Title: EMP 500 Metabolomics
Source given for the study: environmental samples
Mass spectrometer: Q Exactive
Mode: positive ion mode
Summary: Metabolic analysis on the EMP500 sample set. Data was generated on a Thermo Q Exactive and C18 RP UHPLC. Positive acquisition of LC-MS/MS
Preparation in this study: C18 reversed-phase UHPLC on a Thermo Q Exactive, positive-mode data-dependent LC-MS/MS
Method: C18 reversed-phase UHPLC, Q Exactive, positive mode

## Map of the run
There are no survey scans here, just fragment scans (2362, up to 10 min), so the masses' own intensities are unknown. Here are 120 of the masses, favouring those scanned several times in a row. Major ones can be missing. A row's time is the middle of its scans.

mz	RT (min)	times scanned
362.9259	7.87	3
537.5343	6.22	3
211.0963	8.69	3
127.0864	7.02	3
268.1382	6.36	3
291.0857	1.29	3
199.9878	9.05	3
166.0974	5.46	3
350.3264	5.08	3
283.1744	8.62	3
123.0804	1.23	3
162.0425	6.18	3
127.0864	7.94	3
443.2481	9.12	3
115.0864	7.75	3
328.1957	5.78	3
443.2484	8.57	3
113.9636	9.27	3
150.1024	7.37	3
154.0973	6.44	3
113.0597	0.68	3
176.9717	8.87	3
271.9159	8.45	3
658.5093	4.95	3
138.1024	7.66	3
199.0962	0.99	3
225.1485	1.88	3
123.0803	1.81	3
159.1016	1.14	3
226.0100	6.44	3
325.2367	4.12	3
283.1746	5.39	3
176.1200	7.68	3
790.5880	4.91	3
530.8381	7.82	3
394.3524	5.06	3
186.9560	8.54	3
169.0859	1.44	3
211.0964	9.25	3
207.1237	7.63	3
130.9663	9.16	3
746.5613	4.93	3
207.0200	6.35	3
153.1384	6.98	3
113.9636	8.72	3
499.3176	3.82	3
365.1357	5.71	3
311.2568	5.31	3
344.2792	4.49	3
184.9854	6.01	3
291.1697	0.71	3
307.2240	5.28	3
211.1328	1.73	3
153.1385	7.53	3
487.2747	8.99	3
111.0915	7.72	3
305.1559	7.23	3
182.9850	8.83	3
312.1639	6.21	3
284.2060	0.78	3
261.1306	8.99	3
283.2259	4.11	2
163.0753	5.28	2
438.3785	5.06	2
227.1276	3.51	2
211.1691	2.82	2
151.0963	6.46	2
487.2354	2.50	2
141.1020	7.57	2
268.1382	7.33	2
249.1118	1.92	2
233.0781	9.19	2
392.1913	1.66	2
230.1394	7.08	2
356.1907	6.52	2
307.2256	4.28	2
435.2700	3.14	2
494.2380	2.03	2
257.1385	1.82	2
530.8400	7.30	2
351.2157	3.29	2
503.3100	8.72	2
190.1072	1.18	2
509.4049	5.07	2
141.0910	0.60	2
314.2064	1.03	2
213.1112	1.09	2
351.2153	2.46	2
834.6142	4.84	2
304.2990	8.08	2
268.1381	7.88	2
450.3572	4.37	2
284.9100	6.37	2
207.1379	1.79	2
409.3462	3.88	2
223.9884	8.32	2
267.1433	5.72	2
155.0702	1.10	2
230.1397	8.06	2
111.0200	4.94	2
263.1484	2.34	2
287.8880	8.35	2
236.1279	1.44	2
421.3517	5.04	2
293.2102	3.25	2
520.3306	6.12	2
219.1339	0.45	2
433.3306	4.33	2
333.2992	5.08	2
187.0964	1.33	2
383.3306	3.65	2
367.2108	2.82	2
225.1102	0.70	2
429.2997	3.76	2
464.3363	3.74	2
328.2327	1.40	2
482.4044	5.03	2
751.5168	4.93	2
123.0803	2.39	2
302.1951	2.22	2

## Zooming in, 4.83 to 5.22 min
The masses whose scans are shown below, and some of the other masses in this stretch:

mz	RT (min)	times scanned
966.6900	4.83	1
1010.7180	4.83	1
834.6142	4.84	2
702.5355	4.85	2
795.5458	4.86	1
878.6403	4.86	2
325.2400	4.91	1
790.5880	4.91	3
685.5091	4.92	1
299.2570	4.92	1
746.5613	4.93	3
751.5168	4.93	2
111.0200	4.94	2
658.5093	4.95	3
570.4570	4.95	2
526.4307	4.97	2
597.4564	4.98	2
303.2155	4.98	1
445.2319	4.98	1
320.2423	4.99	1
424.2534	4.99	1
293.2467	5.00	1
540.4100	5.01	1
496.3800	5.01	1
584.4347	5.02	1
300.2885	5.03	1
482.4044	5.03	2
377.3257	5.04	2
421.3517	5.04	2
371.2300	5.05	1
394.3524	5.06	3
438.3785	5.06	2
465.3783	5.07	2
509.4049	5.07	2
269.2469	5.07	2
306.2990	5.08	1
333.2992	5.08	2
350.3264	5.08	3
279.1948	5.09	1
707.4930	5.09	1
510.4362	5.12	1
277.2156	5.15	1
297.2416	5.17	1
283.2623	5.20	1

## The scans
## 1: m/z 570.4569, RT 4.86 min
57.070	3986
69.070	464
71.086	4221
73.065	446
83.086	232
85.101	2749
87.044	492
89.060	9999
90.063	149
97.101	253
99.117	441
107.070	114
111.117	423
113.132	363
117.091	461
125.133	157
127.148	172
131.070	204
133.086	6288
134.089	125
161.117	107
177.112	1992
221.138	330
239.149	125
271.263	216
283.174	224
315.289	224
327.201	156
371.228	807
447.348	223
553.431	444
Tentatively CCCCCCCCCCCCCOCCOCCOCCOCCOCCOCCOCCOCCO or a related isomer (C29H60O9, [M+NH4]+). (p = 0.52).
Structure candidates for C29H60O9 [M+NH4]+, most likely first: CCCCCCCCCCCCCOCCOCCOCCOCCOCCOCCOCCOCCO, p=41%; CC(C)CCCCCCCCCCOCCOCCOCCOCCOCCOCCOCCOCCO, p=10%; other, p=49%
Peak formulas, by exact mass: 57.070 C4H9+; 69.070 C5H9+; 71.086 C5H11+; 73.065 C4H9O+; 85.101 C6H13+; 87.044 C4H7O2+; 89.060 C4H9O2+; 99.117 C7H15+; 111.117 C8H15+; 117.091 C6H13O2+; 133.086 C6H13O3+; 177.112 C8H17O4+; 371.228 C16H35O9+; 553.431 C29H61O9+

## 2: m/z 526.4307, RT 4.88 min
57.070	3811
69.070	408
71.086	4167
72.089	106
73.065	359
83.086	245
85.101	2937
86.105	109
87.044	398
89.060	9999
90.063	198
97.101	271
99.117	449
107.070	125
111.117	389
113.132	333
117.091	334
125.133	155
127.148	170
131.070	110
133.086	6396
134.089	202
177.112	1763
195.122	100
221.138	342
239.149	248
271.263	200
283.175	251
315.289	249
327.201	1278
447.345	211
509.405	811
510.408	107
Tentatively CCCCCCCCCCCCCOCCOCCOCCOCCOCCOCCOCCO or a related isomer (C27H56O8, [M+NH4]+). (p = 0.69). Class: Organooxygen compounds.
Peak formulas, by exact mass: 57.070 C4H9+; 69.070 C5H9+; 71.086 C5H11+; 85.101 C6H13+; 99.117 C7H15+; 327.201 C14H31O8+; 509.405 C27H57O8+

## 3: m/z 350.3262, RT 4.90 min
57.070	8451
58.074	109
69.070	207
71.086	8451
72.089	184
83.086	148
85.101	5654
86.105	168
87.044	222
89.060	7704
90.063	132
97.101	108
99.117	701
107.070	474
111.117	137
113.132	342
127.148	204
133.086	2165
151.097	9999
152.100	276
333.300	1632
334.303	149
Tentatively 2-[2-(2-tridecoxyethoxy)ethoxy]ethanol, CCCCCCCCCCCCCOCCOCCOCCO or a related isomer (C19H40O4, [M+NH4]+). (p = 0.59).
Peak formulas, by exact mass: 57.070 C4H9+; 71.086 C5H11+; 85.101 C6H13+; 99.117 C7H15+; 107.070 C4H11O3+; 151.097 C6H15O4+; 333.300 C19H41O4+

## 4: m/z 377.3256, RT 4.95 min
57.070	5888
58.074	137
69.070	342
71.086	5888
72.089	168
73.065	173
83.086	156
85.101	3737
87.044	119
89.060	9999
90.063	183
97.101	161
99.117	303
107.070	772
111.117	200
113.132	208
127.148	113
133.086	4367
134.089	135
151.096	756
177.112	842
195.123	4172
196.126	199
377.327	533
Tentatively 2-[2-[2-(2-tridecoxyethoxy)ethoxy]ethoxy]ethanol, CCCCCCCCCCCCCOCCOCCOCCOCCO or a related isomer (C21H44O5, [M+H]+). (p = 0.58).
Peak formulas, by exact mass: 57.070 C4H9+; 71.086 C5H11+; 85.101 C6H13+; 107.070 C4H11O3+; 151.096 C6H15O4+; 195.123 C8H19O5+; 377.327 precursor

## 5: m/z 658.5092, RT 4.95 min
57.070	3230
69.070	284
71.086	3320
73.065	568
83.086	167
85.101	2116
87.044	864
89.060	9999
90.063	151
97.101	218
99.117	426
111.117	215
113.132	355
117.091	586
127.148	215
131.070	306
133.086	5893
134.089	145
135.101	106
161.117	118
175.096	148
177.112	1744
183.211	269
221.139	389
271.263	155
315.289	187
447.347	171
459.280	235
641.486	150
Tentatively C13-Alcohol-10-ethoxylate, CCCCCCCCCCCCCOCCOCCOCCOCCOCCOCCOCCOCCOCCOCCO or a related isomer (C33H68O11, [M+NH4]+). (p = 0.53). Class: Organooxygen compounds.
Structure candidates for C33H68O11 [M+NH4]+, most likely first: C13-Alcohol-10-ethoxylate, CCCCCCCCCCCCCOCCOCCOCCOCCOCCOCCOCCOCCOCCOCCO, p=38%; CC(C)CCCCCCCCCCOCCOCCOCCOCCOCCOCCOCCOCCOCCOCCO, p=4%; other, p=58%
Peak formulas, by exact mass: 57.070 C4H9+; 71.086 C5H11+; 73.065 C4H9O+; 85.101 C6H13+; 87.044 C4H7O2+; 89.060 C4H9O2+; 99.117 C7H15+; 117.091 C6H13O2+; 133.086 C6H13O3+; 177.112 C8H17O4+

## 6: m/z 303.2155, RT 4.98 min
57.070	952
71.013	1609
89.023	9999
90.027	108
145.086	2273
Tentatively dibutyl 2-butoxybutanedioate, CCCCOC(=O)CC(OCCCC)C(=O)OCCCC (C16H30O5, [M+H]+). (p = 0.60).
Structure candidates for C16H30O5 [M+H]+, most likely first: dibutyl 2-butoxybutanedioate, CCCCOC(=O)CC(OCCCC)C(=O)OCCCC, p=60%; bis(2-methylpropyl) 2-(2-methylpropoxy)butanedioate, CC(C)COC(=O)CC(OCC(C)C)C(=O)OCC(C)C, p=9%; other, p=31%
Peak formulas, by exact mass: 57.070 C4H9+; 71.013 C3H3O2+; 89.023 C3H5O3+; 145.086 C7H13O3+

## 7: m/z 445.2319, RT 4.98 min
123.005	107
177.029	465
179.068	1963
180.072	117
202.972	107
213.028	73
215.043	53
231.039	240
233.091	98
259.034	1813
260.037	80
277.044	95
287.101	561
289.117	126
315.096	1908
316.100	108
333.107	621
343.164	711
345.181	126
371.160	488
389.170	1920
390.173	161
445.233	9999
Tentatively dibutyl 2-dibutoxyphosphorylbutanedioate, CCCCOC(=O)CC(C(=O)OCCCC)P(=O)(OCCCC)OCCCC (C20H39O7P, [M+Na]+). (p = 0.54). Class: Organic phosphonic acids and derivatives.
Structure candidates for C20H39O7P [M+Na]+, most likely first: dibutyl 2-dibutoxyphosphorylbutanedioate, CCCCOC(=O)CC(C(=O)OCCCC)P(=O)(OCCCC)OCCCC, p=54%; CC(C)COC(=O)CC(C(=O)OCC(C)C)P(=O)(OCC(C)C)OCC(C)C (in silico), p=6%; other, p=40%
Peak formulas, by exact mass: 123.005 C4H4NaO3+; 177.029 C4H11NaO4P+; 179.068 C8H12NaO3+; 202.972 C4H5NaO6P+; 231.039 C7H13NaO5P+; 233.091 C8H19NaO4P+; 259.034 C8H13NaO6P+; 277.044 C8H15NaO7P+; 287.101 C11H21NaO5P+; 289.117 C11H23NaO5P+; 315.096 C12H21NaO6P+; 333.107 C12H23NaO7P+; 343.164 C15H29NaO5P+; 371.160 C16H29NaO6P+; 389.170 C16H31NaO7P+; 445.233 precursor

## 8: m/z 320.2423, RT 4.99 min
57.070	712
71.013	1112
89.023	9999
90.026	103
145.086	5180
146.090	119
Elutes with scan 6, and the two masses fit one molecule, C16H30O5, as [M+H]+ there and [M+NH4]+ here. Tentatively dibutyl 2-butoxybutanedioate, CCCCOC(=O)CC(OCCCC)C(=O)OCCCC (C16H30O5, [M+NH4]+). (p = 0.55).
Structure candidates for C16H30O5 [M+NH4]+, most likely first: dibutyl 2-butoxybutanedioate, CCCCOC(=O)CC(OCCCC)C(=O)OCCCC, p=55%; bis(2-methylpropyl) 2-(2-methylpropoxy)butanedioate, CC(C)COC(=O)CC(OCC(C)C)C(=O)OCC(C)C, p=15%; bis(2-methylpropyl) 2-butoxybutanedioate, CCCCOC(CC(=O)OCC(C)C)C(=O)OCC(C)C, p=4%; other, p=26%
Peak formulas, by exact mass: 57.070 C4H9+; 71.013 C3H3O2+; 89.023 C3H5O3+; 145.086 C7H13O3+

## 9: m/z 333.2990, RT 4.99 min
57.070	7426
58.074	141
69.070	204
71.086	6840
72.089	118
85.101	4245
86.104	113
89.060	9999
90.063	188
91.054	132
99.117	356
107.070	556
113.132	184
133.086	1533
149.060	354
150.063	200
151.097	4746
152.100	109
Appears at about the same time as scan 3, and together they fit one molecule, C19H40O4, as [M+NH4]+ there and [M+H]+ here. Tentatively 2-[2-(2-tridecoxyethoxy)ethoxy]ethanol, CCCCCCCCCCCCCOCCOCCOCCO or a related isomer (C19H40O4, [M+H]+). (p = 0.65). Class: Organooxygen compounds.
Peak formulas, by exact mass: 57.070 C4H9+; 71.086 C5H11+; 85.101 C6H13+; 107.070 C4H11O3+; 151.097 C6H15O4+

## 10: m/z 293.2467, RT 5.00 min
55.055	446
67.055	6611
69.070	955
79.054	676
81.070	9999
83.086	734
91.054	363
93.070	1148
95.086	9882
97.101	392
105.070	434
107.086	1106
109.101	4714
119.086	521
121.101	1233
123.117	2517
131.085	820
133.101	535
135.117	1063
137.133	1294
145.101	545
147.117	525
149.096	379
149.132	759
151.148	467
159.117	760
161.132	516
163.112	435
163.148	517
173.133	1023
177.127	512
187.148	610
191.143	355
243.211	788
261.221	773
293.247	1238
Tentatively the lipid FA 18:3 methyl ester (C19H32O2, [M+H]+). (p = 0.59).
Peak formulas, by exact mass: 55.055 C4H7+; 67.055 C5H7+; 69.070 C5H9+; 79.054 C6H7+; 81.070 C6H9+; 83.086 C6H11+; 93.070 C7H9+; 95.086 C7H11+; 105.070 C8H9+; 107.086 C8H11+; 109.101 C8H13+; 119.086 C9H11+; 121.101 C9H13+; 123.117 C9H15+; 131.085 C10H11+; 133.101 C10H13+; 135.117 C10H15+; 137.133 C10H17+; 145.101 C11H13+; 147.117 C11H15+; 149.132 C11H17+; 151.148 C11H19+; 159.117 C12H15+; 161.132 C12H17+; 163.112 C11H15O+; 163.148 C12H19+; 177.127 C12H17O+; 243.211 C18H27+; 261.221 C18H29O+; 293.247 precursor

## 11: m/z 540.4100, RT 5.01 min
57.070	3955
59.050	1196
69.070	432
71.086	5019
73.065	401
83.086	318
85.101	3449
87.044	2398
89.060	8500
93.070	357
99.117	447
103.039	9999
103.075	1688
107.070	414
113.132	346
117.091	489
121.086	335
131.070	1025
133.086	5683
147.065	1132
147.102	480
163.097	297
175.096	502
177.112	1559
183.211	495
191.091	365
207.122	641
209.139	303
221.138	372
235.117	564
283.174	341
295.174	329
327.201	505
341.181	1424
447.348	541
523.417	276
Tentatively CCCCCCCCCCCCCOCCOCCOCCOCCOCCOCCOCC(=O)O or a related isomer (C27H54O9, [M+NH4]+). (p = 0.68). Class: Carboxylic acids and derivatives.
Peak formulas, by exact mass: 57.070 C4H9+; 59.050 C3H7O+; 69.070 C5H9+; 71.086 C5H11+; 73.065 C4H9O+; 85.101 C6H13+; 87.044 C4H7O2+; 89.060 C4H9O2+; 99.117 C7H15+; 103.039 C4H7O3+; 103.075 C5H11O2+; 107.070 C4H11O3+; 117.091 C6H13O2+; 131.070 C6H11O3+; 133.086 C6H13O3+; 147.065 C6H11O4+; 147.102 C7H15O3+; 175.096 C8H15O4+; 177.112 C8H17O4+; 183.211 C13H27+; 207.122 C9H19O5+; 235.117 C10H19O6+; 327.201 C14H31O8+; 341.181 C14H29O9+

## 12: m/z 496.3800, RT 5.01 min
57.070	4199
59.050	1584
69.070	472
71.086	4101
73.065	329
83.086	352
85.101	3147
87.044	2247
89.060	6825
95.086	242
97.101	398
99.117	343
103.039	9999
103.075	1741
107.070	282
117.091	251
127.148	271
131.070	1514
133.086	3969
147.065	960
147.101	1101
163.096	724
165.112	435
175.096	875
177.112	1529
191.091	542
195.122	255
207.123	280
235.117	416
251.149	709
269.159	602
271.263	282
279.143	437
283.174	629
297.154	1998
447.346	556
By mass alone: 147.101 C7H15O3+, 133.086 C6H13O3+, 131.070 C6H11O3+, 103.075 C5H11O2+, 103.039 C4H7O3+, 89.060 C4H9O2+, 87.044 C4H7O2+, 85.101 C6H13+, 71.086 C5H11+, 59.050 C3H7O+, 57.070 C4H9+. Commonly read as 133.086 (polyethylene glycol unit), 89.060 (polyethylene glycol unit), though other structures fit.

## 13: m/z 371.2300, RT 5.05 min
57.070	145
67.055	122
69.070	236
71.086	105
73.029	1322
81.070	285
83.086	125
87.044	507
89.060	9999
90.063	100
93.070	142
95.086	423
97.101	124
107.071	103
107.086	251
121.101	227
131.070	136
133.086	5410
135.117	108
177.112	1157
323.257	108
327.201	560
Likely Octaethylene glycol, OCCOCCOCCOCCOCCOCCOCCOCCO or a close isomer (C16H34O9, [M+H]+). (p = 0.77).
Structure candidates for C16H34O9 [M+H]+, most likely first: Octaethylene glycol, OCCOCCOCCOCCOCCOCCOCCOCCO, p=46%; other, p=54%
Peak formulas, by exact mass: 73.029 C3H5O2+; 87.044 C4H7O2+; 89.060 C4H9O2+; 95.086 C7H11+; 133.086 C6H13O3+; 177.112 C8H17O4+; 327.201 C14H31O8+

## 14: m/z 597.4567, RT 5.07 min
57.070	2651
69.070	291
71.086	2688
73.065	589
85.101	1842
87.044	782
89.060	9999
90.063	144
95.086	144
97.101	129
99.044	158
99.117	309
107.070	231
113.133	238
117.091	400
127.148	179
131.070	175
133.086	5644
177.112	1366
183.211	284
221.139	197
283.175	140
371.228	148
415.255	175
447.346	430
C31H65O10+; most likely C31H64O10 as [M+H]+. No structure assigned. (p = 0.99). Class: Organooxygen compounds.
Structure candidates for C31H64O10 [M+H]+, most likely first: CCCCCCCCCCCCCOCCOCCOCCOCCOCCOCCOCCOCCOCCO, p=29%; CC(C)CCCCCCCCCCOCCOCCOCCOCCOCCOCCOCCOCCOCCO, p=6%; CCCCCCCCCCC(C)COCCOCCOCCOCCOCCOCCOCCOCCOCCO, p=3%; other, p=62%
Peak formulas, by exact mass: 57.070 C4H9+; 71.086 C5H11+; 73.065 C4H9O+; 85.101 C6H13+; 87.044 C4H7O2+; 89.060 C4H9O2+; 117.091 C6H13O2+; 133.086 C6H13O3+; 177.112 C8H17O4+

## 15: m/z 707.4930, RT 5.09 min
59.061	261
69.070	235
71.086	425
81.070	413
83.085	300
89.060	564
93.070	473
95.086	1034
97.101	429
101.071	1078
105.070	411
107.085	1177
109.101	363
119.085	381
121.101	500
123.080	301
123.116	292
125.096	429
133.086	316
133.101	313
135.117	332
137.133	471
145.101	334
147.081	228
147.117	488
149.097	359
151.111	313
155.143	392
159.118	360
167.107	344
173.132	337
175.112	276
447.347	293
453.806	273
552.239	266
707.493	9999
By mass alone: 173.132 C13H17+, 167.107 C10H15O2+, 155.143 C10H19O+, 151.111 C10H15O+, 149.097 C10H13O+, 147.117 C11H15+, 145.101 C11H13+, 137.133 C10H17+, 135.117 C10H15+, 133.101 C10H13+, 133.086 C6H13O3+, 125.096 C8H13O+, 123.080 C8H11O+, 121.101 C9H13+, 119.085 C9H11+, 109.101 C8H13+, 107.085 C8H11+, 105.070 C8H9+, 101.071 C4H9N2O+, 97.101 C7H13+, 95.086 C7H11+, 93.070 C7H9+, 89.060 C4H9O2+, 83.085 C6H11+, 81.070 C6H9+, 71.086 C5H11+, 69.070 C5H9+, 59.061 C2H7N2+. Commonly read as 133.086 (polyethylene glycol unit), 89.060 (polyethylene glycol unit), though other structures fit. Candidate ion formulas, none certain: C36H72N2O9P+ 0.09.

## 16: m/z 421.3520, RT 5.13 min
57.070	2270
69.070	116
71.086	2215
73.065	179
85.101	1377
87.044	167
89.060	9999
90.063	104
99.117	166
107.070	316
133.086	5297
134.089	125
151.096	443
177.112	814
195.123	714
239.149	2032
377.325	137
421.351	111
C23H49O6+; most likely C23H48O6 as [M+H]+. No structure assigned. (p = 0.99). Class: Organooxygen compounds.
Structure candidates for C23H48O6 [M+H]+, most likely first: 2-[2-[2-[2-(2-tridecoxyethoxy)ethoxy]ethoxy]ethoxy]ethanol, CCCCCCCCCCCCCOCCOCCOCCOCCOCCO, p=48%; other, p=52%
Peak formulas, by exact mass: 57.070 C4H9+; 71.086 C5H11+; 85.101 C6H13+; 151.096 C6H15O4+; 195.123 C8H19O5+; 239.149 C10H23O6+; 421.351 precursor

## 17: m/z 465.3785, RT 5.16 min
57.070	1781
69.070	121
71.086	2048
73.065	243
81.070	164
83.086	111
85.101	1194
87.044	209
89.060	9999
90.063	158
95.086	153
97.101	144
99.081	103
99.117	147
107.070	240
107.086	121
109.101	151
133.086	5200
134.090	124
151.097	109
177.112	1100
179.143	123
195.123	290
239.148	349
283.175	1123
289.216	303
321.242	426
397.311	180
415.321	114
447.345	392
C25H53O7+; most likely C25H52O7 as [M+H]+. No structure assigned. (p = 0.97). Class: Organooxygen compounds.
Peak formulas, by exact mass: 57.070 C4H9+; 71.086 C5H11+; 85.101 C6H13+; 283.175 C12H27O7+

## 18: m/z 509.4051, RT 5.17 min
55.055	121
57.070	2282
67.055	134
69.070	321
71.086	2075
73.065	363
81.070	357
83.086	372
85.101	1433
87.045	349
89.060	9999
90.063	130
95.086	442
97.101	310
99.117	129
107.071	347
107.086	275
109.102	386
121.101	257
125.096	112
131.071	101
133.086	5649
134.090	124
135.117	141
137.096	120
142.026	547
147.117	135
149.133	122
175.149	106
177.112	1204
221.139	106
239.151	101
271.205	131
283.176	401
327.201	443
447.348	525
C27H57O8+; most likely C27H56O8 as [M+H]+. No structure assigned. (p = 0.97). Class: Organooxygen compounds.
Peak formulas, by exact mass: 57.070 C4H9+; 71.086 C5H11+; 85.101 C6H13+; 95.086 C7H11+; 283.176 C12H27O7+; 327.201 C14H31O8+

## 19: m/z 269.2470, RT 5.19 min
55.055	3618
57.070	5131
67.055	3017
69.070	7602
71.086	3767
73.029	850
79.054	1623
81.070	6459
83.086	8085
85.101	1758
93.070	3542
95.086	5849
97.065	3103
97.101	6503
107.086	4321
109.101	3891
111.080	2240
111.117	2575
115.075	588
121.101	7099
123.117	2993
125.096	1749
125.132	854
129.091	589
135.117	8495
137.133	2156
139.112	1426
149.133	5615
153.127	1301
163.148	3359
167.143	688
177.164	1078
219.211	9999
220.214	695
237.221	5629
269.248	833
Composition C17H33O2+; not identified further. (p = 1.00). Class: Fatty Acyls.
Structure candidates for C17H34O3 [M+H-H2O]+, most likely first: methyl 7-hydroxyhexadecanoate, CCCCCCCCCC(O)CCCCCC(=O)OC, p=7%; methyl 10-hydroxyhexadecanoate, CCCCCCC(O)CCCCCCCCC(=O)OC, p=7%; methyl 8-hydroxyhexadecanoate, CCCCCCCCC(O)CCCCCCC(=O)OC, p=6%; methyl 6-hydroxyhexadecanoate, CCCCCCCCCCC(O)CCCCC(=O)OC, p=5%; methyl 9-hydroxyhexadecanoate, CCCCCCCC(O)CCCCCCCC(=O)OC, p=3%; other, p=72%
Peak formulas, by exact mass: 55.055 C4H7+; 57.070 C4H9+; 67.055 C5H7+; 69.070 C5H9+; 71.086 C5H11+; 73.029 C3H5O2+; 79.054 C6H7+; 81.070 C6H9+; 83.086 C6H11+; 85.101 C6H13+; 93.070 C7H9+; 95.086 C7H11+; 97.065 C6H9O+; 97.101 C7H13+; 107.086 C8H11+; 109.101 C8H13+; 111.080 C7H11O+; 111.117 C8H15+; 115.075 C6H11O2+; 121.101 C9H13+; 123.117 C9H15+; 125.096 C8H13O+; 125.132 C9H17+; 129.091 C7H13O2+; 135.117 C10H15+; 137.133 C10H17+; 139.112 C9H15O+; 153.127 C10H17O+; 167.143 C11H19O+; 219.211 C16H27+; 237.221 C16H29O+; 269.248 precursor

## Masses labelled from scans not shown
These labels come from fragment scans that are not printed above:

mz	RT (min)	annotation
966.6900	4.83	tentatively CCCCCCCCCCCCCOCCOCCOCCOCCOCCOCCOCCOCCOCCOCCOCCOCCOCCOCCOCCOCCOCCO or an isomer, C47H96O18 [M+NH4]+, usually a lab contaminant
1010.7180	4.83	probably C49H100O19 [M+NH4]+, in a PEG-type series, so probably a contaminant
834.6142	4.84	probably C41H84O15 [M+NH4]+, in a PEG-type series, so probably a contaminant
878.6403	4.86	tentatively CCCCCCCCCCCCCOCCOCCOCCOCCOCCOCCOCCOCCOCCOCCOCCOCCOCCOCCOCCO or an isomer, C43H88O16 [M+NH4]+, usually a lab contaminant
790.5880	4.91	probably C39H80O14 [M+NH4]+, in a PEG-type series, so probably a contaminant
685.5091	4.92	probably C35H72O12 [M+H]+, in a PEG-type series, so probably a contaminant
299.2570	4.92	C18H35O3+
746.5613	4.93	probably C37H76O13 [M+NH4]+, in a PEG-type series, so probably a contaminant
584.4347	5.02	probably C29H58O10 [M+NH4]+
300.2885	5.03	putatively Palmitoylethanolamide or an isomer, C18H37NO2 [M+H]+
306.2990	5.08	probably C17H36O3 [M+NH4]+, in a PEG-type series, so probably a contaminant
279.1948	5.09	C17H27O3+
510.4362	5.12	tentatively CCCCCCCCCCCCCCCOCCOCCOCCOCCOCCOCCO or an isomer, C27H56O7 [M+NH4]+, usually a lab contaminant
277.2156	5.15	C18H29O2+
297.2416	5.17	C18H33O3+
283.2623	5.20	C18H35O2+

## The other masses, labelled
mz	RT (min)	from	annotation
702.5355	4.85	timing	probably [M+NH4]+ of the molecule that gives 685.5091 (C35H72O12), in a PEG-type series, so probably a contaminant
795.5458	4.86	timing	probably [M+Na]+ of the molecule that gives 790.5880 (C39H80O14), in a PEG-type series, so probably a contaminant
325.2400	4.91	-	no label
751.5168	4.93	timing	probably [M+Na]+ of the molecule that gives 746.5613 (C37H76O13), in a PEG-type series, so probably a contaminant
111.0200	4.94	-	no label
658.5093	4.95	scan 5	tentatively C13-Alcohol-10-ethoxylate or an isomer, C33H68O11 [M+NH4]+, usually a lab contaminant
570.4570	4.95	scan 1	tentatively CCCCCCCCCCCCCOCCOCCOCCOCCOCCOCCOCCOCCO or an isomer, C29H60O9 [M+NH4]+, usually a lab contaminant
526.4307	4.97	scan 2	tentatively CCCCCCCCCCCCCOCCOCCOCCOCCOCCOCCOCCO or an isomer, C27H56O8 [M+NH4]+, usually a lab contaminant
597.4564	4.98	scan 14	probably C31H64O10 [M+H]+, in a PEG-type series, so probably a contaminant
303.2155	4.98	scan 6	tentatively dibutyl 2-butoxybutanedioate, C16H30O5 [M+H]+, usually a lab contaminant
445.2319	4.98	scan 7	tentatively dibutyl 2-dibutoxyphosphorylbutanedioate, C20H39O7P [M+Na]+, usually a lab contaminant
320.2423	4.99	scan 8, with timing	probably [M+NH4]+ of the molecule that gives 303.2155 (tentatively dibutyl 2-butoxybutanedioate), usually a lab contaminant
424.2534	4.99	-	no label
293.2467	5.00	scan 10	tentatively FA 18:3 methyl ester, C19H32O2 [M+H]+
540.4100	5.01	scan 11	tentatively CCCCCCCCCCCCCOCCOCCOCCOCCOCCOCCOCC(=O)O or an isomer, C27H54O9 [M+NH4]+, usually a lab contaminant
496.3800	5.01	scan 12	no label
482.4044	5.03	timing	probably [M+NH4]+ of the molecule that gives 465.3783 (C25H52O7), in a PEG-type series, so probably a contaminant
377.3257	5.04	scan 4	tentatively 2-[2-[2-(2-tridecoxyethoxy)ethoxy]ethoxy]ethanol or an isomer, C21H44O5 [M+H]+, usually a lab contaminant
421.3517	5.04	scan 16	probably C23H48O6 [M+H]+, in a PEG-type series, so probably a contaminant
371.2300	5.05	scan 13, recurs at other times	likely Octaethylene glycol or an isomer, C16H34O9 [M+H]+, usually a lab contaminant (perhaps background, or a peak's tail)
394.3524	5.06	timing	probably [M+NH4]+ of the molecule that gives 377.3257 (C21H44O5), usually a lab contaminant
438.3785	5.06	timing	probably [M+NH4]+ of the molecule that gives 421.3517 (C23H48O6), in a PEG-type series, so probably a contaminant
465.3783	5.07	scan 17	probably C25H52O7 [M+H]+, in a PEG-type series, so probably a contaminant
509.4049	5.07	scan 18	probably C27H56O8 [M+H]+, in a PEG-type series, so probably a contaminant
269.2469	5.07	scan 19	C17H33O2+
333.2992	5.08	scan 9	tentatively 2-[2-(2-tridecoxyethoxy)ethoxy]ethanol or an isomer, C19H40O4 [M+H]+, usually a lab contaminant
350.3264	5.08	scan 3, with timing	probably [M+NH4]+ of the molecule that gives 333.2992 (tentatively 2-[2-(2-tridecoxyethoxy)ethoxy]ethanol or an isomer), usually a lab contaminant
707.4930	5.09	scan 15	no label

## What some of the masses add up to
- At 4.91 min, 2 masses probably come from one molecule, C39H80O14, in a PEG-type series, so probably a contaminant: 790.5880 [M+NH4]+ and 795.5458 [M+Na]+.
- At 4.92 min, 2 masses probably come from one molecule, C35H72O12, in a PEG-type series, so probably a contaminant: 685.5091 [M+H]+ and 702.5355 [M+NH4]+.
- At 4.93 min, 2 masses probably come from one molecule, C37H76O13, in a PEG-type series, so probably a contaminant: 746.5613 [M+NH4]+ and 751.5168 [M+Na]+.
- At 4.98 min, 2 masses probably come from one molecule, tentatively dibutyl 2-butoxybutanedioate (C16H30O5), usually a lab contaminant: 303.2155 [M+H]+ and 320.2423 [M+NH4]+.
- At 5.04 min, 2 masses probably come from one molecule, tentatively 2-[2-[2-(2-tridecoxyethoxy)ethoxy]ethoxy]ethanol or an isomer (C21H44O5), usually a lab contaminant: 377.3257 [M+H]+ and 394.3524 [M+NH4]+.
- At 5.04 min, 2 masses probably come from one molecule, C23H48O6, in a PEG-type series, so probably a contaminant: 421.3517 [M+H]+ and 438.3785 [M+NH4]+.
- At 5.07 min, 2 masses probably come from one molecule, C25H52O7, in a PEG-type series, so probably a contaminant: 465.3783 [M+H]+ and 482.4044 [M+NH4]+.
- At 5.08 min, 2 masses probably come from one molecule, tentatively 2-[2-(2-tridecoxyethoxy)ethoxy]ethanol or an isomer (C19H40O4), usually a lab contaminant: 333.2992 [M+H]+ and 350.3264 [M+NH4]+.